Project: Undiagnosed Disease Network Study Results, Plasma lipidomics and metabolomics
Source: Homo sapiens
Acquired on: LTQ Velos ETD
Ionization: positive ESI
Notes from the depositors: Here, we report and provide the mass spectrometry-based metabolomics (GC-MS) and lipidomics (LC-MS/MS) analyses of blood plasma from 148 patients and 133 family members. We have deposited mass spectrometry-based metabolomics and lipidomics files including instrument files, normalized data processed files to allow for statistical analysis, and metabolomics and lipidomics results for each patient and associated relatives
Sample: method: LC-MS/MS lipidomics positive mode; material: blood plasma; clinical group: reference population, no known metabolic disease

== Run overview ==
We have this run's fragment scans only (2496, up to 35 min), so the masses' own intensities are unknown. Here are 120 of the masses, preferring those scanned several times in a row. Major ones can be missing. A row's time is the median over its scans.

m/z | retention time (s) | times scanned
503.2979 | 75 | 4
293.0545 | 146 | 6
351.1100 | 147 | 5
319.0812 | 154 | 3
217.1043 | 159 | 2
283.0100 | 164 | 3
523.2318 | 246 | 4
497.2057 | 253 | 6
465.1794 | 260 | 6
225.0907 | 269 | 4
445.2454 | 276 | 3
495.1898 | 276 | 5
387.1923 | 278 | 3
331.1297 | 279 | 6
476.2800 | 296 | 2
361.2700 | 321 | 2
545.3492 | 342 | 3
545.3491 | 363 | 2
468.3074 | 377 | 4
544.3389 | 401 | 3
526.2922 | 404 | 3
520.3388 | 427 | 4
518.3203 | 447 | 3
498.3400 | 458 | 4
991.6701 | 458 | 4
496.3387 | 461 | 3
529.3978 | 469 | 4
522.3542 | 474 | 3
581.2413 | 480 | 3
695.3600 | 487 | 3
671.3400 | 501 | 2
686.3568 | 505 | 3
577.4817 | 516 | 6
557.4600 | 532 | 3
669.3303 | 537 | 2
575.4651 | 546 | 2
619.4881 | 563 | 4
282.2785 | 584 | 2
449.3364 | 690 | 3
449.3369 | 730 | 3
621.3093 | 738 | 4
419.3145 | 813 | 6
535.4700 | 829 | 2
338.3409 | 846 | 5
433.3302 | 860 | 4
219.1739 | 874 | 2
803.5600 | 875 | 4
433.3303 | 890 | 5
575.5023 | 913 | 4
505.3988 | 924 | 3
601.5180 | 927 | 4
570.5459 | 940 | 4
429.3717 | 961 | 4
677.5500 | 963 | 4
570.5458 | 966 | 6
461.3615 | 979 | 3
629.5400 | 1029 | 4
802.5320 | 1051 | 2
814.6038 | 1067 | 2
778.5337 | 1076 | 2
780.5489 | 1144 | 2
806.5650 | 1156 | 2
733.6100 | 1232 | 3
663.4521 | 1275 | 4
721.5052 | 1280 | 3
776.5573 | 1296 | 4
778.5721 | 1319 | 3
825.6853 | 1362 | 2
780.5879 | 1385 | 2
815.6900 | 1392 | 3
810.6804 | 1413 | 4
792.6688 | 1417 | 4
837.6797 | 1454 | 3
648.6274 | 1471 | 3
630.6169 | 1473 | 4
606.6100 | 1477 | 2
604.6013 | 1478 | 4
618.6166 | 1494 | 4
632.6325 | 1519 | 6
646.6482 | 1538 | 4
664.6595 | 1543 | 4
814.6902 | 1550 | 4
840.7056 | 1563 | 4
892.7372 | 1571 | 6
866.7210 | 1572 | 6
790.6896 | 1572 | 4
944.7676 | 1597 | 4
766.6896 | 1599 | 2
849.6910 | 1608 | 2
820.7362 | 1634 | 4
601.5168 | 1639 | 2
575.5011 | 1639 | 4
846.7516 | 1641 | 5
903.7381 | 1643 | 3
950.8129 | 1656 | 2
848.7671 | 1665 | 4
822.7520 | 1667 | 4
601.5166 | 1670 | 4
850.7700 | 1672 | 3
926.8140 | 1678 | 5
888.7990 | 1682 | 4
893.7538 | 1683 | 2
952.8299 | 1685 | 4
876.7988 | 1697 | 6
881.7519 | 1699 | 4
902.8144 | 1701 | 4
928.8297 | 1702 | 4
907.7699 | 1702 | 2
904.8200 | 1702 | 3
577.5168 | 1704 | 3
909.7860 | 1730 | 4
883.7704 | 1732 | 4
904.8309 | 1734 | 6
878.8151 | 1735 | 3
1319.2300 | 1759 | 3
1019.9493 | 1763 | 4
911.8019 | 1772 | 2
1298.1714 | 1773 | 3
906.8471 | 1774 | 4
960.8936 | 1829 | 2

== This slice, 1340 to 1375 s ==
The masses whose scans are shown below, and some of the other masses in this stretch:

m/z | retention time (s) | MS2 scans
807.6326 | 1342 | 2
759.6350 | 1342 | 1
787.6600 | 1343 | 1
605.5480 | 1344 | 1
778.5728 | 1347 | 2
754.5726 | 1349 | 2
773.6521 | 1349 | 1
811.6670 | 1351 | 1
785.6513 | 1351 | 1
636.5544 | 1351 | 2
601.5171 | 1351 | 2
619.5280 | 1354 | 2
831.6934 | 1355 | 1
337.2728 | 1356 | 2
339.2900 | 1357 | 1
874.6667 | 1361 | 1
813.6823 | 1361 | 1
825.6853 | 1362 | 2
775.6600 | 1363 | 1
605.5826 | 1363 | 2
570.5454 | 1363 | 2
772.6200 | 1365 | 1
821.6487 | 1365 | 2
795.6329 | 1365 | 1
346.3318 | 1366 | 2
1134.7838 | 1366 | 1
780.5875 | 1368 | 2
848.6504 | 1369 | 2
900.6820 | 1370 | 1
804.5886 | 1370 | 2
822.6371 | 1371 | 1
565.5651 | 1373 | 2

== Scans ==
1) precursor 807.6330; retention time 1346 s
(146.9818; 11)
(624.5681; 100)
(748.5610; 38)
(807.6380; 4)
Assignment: A weak lead: SM 40:2;O2, C45H89N2O6P, [M+Na]+.
Peaks: 146.9818 C2H5NaO4P+; 748.5610 C42H80NNaO6P+ loss of C3H9N; 807.6380 precursor

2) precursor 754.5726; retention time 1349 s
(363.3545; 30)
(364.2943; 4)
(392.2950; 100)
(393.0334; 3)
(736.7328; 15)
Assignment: The ion is C43H81NO7P+. Class: Glycerophospholipids. This scan alone may not settle the call.
Peaks: 392.2950 C27H38NO+

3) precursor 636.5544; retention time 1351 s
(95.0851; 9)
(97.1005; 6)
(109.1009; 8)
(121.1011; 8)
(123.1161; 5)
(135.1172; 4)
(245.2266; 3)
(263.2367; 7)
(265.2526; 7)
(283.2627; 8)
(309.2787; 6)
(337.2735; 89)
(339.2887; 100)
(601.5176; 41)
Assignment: [M+NH4]+ of DG 18:1_18:2, C39H70O5 (rule-based lipid annotation). Double-bond positions are not determined.
Peaks: 95.0851 C7H11+; 97.1005 C7H13+; 109.1009 C8H13+; 121.1011 C9H13+; 123.1161 C9H15+; 135.1172 C10H15+; 263.2367 C18H31O+; 265.2526 C18H33O+; 283.2627 C18H35O2+; 309.2787 C20H37O2+; 337.2735 C21H37O3+; 339.2887 C21H39O3+; 601.5176 C39H69O4+ loss of H2O + NH3

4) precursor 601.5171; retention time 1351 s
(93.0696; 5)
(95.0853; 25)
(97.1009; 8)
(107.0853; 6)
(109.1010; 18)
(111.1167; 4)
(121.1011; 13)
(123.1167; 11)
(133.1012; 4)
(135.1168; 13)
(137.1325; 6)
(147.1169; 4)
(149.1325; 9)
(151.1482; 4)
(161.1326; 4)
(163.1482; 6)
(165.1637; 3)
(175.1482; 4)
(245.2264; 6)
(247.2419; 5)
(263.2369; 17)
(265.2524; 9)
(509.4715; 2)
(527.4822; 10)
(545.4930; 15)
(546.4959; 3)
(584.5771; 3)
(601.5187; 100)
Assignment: Comes out with scan 3, and the two masses fit one molecule, C39H70O5, as [M+NH4]+ there and [M+H-H2O]+ here. So this ion is probably C39H69O4+.
Peaks: 93.0696 C7H9+; 95.0853 C7H11+; 97.1009 C7H13+; 107.0853 C8H11+; 109.1010 C8H13+; 111.1167 C8H15+; 121.1011 C9H13+; 123.1167 C9H15+; 133.1012 C10H13+; 135.1168 C10H15+; 137.1325 C10H17+; 147.1169 C11H15+; 149.1325 C11H17+; 151.1482 C11H19+; 161.1326 C12H17+; 163.1482 C12H19+; 165.1637 C12H21+; 175.1482 C13H19+; 245.2264 C18H29+; 247.2419 C18H31+; 263.2369 C18H31O+; 265.2524 C18H33O+; 509.4715 C36H61O+ loss of C3H8O3; 527.4822 C36H63O2+ loss of C3H6O2; 545.4930 C36H65O3+ loss of C3H4O; 601.5187 precursor

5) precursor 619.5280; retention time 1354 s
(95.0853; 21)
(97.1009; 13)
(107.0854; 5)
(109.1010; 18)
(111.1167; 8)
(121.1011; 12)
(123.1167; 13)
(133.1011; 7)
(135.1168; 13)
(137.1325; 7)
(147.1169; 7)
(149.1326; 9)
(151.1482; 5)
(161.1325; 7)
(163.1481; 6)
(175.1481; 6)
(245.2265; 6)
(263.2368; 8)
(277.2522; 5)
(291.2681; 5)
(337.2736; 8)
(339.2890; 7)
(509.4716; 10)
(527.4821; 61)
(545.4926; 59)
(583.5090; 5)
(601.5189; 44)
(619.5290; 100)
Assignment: Comes out with scan 3, and the two masses fit one molecule, C39H70O5, as [M+NH4]+ there and [M+H]+ here. That would make the ion C39H71O5+.
Peaks: 95.0853 C7H11+; 97.1009 C7H13+; 107.0854 C8H11+; 109.1010 C8H13+; 111.1167 C8H15+; 121.1011 C9H13+; 123.1167 C9H15+; 133.1011 C10H13+; 135.1168 C10H15+; 137.1325 C10H17+; 147.1169 C11H15+; 149.1326 C11H17+; 151.1482 C11H19+; 161.1325 C12H17+; 163.1481 C12H19+; 175.1481 C13H19+; 245.2265 C18H29+; 263.2368 C18H31O+; 277.2522 C19H33O+; 291.2681 C20H35O+; 337.2736 C21H37O3+; 339.2890 C21H39O3+; 509.4716 C36H61O+; 527.4821 C36H63O2+ loss of C3H8O3; 545.4926 C36H65O3+ loss of C3H6O2; 583.5090 C39H67O3+ loss of 2 H2O; 601.5189 C39H69O4+ loss of H2O; 619.5290 precursor

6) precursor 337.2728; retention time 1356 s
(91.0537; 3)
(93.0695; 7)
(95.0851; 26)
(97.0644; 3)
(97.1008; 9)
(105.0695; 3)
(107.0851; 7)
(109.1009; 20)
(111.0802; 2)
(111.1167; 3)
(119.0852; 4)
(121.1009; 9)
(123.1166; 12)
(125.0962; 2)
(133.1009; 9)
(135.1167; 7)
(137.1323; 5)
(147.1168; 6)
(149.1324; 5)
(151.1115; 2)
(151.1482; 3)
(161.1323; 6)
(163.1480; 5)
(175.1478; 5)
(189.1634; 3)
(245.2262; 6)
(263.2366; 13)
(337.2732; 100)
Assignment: A weak lead: MG 18:2, C21H38O4, [M+H-H2O]+.
Peaks: 91.0537 C7H7+; 93.0695 C7H9+; 95.0851 C7H11+; 97.0644 C6H9O+; 97.1008 C7H13+; 105.0695 C8H9+; 107.0851 C8H11+; 109.1009 C8H13+; 111.0802 C7H11O+; 111.1167 C8H15+; 119.0852 C9H11+; 121.1009 C9H13+; 123.1166 C9H15+; 125.0962 C8H13O+; 133.1009 C10H13+; 135.1167 C10H15+; 137.1323 C10H17+; 147.1168 C11H15+ loss of C10H22O3; 149.1324 C11H17+ loss of C10H20O3; 151.1115 C10H15O+ loss of C11H22O2; 151.1482 C11H19+ loss of C10H18O3; 161.1323 C12H17+ loss of C9H20O3; 163.1480 C12H19+ loss of C9H18O3; 175.1478 C13H19+ loss of C8H18O3; 189.1634 C14H21+ loss of C7H16O3; 245.2262 C18H29+ loss of C3H8O3; 263.2366 C18H31O+ loss of C3H6O2; 337.2732 precursor

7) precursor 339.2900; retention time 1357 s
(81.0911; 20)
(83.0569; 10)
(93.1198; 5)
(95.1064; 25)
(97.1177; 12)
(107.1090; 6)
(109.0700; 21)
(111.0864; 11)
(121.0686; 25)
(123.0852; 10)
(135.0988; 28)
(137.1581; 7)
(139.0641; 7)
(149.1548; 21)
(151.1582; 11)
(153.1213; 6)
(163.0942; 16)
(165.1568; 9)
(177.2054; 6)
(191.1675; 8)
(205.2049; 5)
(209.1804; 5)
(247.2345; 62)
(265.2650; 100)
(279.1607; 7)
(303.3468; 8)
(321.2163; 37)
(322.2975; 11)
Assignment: Tentative composition C21H39O3+. This scan alone may not settle the call. Much of the strong signal is not assigned to this ion.

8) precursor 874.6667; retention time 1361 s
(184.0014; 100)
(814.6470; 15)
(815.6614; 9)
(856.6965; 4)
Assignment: Tentative composition C52H93NO7P+. This scan alone may not settle the call.

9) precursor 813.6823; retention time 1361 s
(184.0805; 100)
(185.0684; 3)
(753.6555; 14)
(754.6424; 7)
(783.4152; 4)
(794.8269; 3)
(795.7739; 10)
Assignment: Tentative composition C47H94N2O6P+.

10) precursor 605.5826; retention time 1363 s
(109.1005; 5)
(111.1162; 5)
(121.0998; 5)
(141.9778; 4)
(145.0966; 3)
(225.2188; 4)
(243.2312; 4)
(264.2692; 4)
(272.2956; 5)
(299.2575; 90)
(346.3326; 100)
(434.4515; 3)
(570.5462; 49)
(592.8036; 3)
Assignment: Mass differences fit H2O + NH3 to 570.5462. Low-mass fragments fit 109.1005 C8H13+. Formula: undetermined. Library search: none.

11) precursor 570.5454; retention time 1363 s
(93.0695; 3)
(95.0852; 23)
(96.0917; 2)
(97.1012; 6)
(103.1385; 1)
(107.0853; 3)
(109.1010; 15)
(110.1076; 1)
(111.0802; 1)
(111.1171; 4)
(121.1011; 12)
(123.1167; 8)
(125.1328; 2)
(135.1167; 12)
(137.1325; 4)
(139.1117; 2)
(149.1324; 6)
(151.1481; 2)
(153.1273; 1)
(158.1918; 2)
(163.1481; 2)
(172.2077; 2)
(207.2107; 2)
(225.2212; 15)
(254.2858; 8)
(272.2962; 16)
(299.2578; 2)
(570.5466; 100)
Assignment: Tentative composition C35H72NO4+. This scan alone may not settle the call.
Peaks: 93.0695 C7H9+; 95.0852 C7H11+; 97.1012 C7H13+; 107.0853 C8H11+; 109.1010 C8H13+; 111.0802 C7H11O+; 111.1171 C8H15+; 121.1011 C9H13+; 123.1167 C9H15+; 125.1328 C9H17+; 135.1167 C10H15+; 137.1325 C10H17+; 139.1117 C9H15O+; 149.1324 C11H17+; 151.1481 C11H19+; 153.1273 C10H17O+; 163.1481 C12H19+; 207.2107 C15H27+; 225.2212 C15H29O+; 299.2578 C18H35O3+; 570.5466 precursor

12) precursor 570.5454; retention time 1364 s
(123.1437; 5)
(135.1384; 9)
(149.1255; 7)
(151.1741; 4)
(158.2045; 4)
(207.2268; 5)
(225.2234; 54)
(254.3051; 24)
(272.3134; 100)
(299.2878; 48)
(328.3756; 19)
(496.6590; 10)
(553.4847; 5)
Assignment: Tentative composition C35H72NO4+. This scan alone may not settle the call.

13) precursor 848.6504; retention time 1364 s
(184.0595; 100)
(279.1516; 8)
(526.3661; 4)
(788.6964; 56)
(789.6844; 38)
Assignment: Probably PC O-42:6, C50H90NO7P, as [M+H]+. This scan alone may not settle the call.
Peaks: 184.0595 C8H10NO4+

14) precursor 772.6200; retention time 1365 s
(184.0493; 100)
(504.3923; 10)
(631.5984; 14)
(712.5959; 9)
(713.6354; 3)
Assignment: Tentative composition C44H87NO7P+. Class: Glycerophospholipids.

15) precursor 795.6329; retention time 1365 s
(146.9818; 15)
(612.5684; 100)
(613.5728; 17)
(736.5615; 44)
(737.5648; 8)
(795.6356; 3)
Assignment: C44H89N2NaO6P+; most likely C44H89N2O6P as [M+Na]+. No structure assigned. Class: Sphingolipids.
Peaks: 146.9818 C2H5NaO4P+; 736.5615 C41H80NNaO6P+ loss of C3H9N; 795.6356 precursor

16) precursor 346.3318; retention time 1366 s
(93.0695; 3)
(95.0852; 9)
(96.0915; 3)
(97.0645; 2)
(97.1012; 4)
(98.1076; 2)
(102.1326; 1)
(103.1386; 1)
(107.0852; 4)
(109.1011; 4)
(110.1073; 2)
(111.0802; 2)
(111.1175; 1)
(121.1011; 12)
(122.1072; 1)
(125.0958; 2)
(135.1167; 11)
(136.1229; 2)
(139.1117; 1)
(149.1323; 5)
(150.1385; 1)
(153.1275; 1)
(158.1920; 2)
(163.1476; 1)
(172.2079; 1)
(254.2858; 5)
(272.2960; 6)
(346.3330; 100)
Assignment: Low-mass fragments fit 139.1117 C9H15O+, 135.1167 C10H15+, 125.0958 C8H13O+, 121.1011 C9H13+, 111.0802 C7H11O+, 109.1011 C8H13+, 107.0852 C8H11+, 97.1012 C7H13+, 97.0645 C6H9O+, 95.0852 C7H11+, 93.0695 C7H9+. Ranked ion formulas (unconfirmed): C20H44NO3+, score 0.23. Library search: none.

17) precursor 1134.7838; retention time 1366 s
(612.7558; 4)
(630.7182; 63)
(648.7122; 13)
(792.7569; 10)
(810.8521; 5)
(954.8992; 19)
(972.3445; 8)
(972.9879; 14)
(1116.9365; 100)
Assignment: Tentative composition C60H112NO18+. This scan alone may not settle the call.

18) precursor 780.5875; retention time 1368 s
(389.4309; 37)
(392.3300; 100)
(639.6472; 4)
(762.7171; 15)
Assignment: Tentative composition C45H83NO7P+.
Peaks: 392.3300 C28H42N+

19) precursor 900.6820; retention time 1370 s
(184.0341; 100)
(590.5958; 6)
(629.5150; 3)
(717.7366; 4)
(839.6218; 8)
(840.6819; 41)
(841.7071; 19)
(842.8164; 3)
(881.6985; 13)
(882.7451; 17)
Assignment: Tentative composition C54H95NO7P+. This scan alone may not settle the call.

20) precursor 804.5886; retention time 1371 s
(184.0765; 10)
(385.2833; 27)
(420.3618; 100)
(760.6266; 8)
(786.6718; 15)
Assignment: The ion is C47H83NO7P+. Class: Glycerophospholipids. This scan alone may not settle the call.
Peaks: 420.3618 C30H46N+

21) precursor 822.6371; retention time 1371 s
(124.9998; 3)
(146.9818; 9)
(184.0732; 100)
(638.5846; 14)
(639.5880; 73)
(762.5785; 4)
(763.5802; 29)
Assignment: A weak lead: PC O-40:5, C48H88NO7P, [M+H]+.
Peaks: 184.0732 C5H15NO4P+; 638.5846 C43H76NO2+ loss of C5H13O5P; 639.5880 C47H75+

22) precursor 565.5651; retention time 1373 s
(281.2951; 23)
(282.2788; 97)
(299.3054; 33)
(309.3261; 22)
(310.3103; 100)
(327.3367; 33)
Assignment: Likely N-[2-(hexadecanoylamino)ethyl]octadecanamide, CCCCCCCCCCCCCCCCCC(=O)NCCNC(=O)CCCCCCCCCCCCCCC or a close isomer (C36H72N2O2, [M+H]+). Class: Fatty Acyls.
Peaks: 281.2951 C18H37N2+; 282.2788 C18H36NO+; 299.3054 C18H39N2O+; 309.3261 C20H41N2+; 310.3103 C20H40NO+; 327.3367 C20H43N2O+

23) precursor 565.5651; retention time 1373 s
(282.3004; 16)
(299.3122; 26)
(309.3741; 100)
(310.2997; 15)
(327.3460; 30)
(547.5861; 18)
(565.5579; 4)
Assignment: Tentative composition C36H73N2O2+. This scan alone may not settle the call. Much of the strong signal is not assigned to this ion.

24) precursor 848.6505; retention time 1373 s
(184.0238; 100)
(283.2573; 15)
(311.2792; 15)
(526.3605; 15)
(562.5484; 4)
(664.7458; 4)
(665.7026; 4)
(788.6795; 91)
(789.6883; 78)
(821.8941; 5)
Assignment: Tentative composition C50H91NO7P+. This scan alone may not settle the call.

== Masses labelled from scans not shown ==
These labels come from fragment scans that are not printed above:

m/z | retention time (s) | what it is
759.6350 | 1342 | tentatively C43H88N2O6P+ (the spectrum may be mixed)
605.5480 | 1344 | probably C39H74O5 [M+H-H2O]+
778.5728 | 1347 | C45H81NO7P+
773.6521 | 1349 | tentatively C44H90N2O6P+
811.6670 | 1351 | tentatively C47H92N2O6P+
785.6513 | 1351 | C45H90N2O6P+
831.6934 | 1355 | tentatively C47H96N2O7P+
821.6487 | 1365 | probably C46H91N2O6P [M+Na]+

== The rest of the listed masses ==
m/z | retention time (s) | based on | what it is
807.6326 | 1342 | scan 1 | tentatively SM 40:2;O2, C45H89N2O6P [M+Na]+
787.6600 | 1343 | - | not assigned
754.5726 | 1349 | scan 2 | probably C43H81NO7P+
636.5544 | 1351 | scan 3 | DG 18:1_18:2, C39H70O5 [M+NH4]+
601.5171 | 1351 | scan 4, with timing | probably [M+H-H2O]+ of the molecule that gives 636.5544 (DG 18:1_18:2)
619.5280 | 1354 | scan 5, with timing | probably [M+H]+ of the molecule that gives 636.5544 (DG 18:1_18:2)
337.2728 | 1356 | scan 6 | tentatively MG 18:2, C21H38O4 [M+H-H2O]+
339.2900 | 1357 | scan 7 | tentatively C21H39O3+ (the spectrum may be mixed)
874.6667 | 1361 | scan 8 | tentatively C52H93NO7P+
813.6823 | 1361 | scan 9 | tentatively C47H94N2O6P+
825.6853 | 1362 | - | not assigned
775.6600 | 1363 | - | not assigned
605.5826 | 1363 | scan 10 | not assigned
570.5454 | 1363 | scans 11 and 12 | tentatively C35H72NO4+
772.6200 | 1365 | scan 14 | tentatively C44H87NO7P+
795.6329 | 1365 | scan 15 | probably C44H89N2O6P [M+Na]+
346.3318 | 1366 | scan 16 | not assigned
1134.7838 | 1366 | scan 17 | tentatively C60H112NO18+
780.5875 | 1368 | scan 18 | tentatively C45H83NO7P+
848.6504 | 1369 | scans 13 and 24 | likely PC O-42:6, C50H90NO7P [M+H]+
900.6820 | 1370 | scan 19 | tentatively C54H95NO7P+
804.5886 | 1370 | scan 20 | probably C47H83NO7P+
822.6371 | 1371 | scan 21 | tentatively PC O-40:5, C48H88NO7P [M+H]+
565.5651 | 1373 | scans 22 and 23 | likely N-[2-(hexadecanoylamino)ethyl]octadecanamide or an isomer, C36H72N2O2 [M+H]+, usually a lab contaminant

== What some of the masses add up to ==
- At 1351 s, 3 masses probably come from one molecule, DG 18:1_18:2 (C39H70O5): 636.5544 [M+NH4]+, 619.5280 [M+H]+ and 601.5171 [M+H-H2O]+.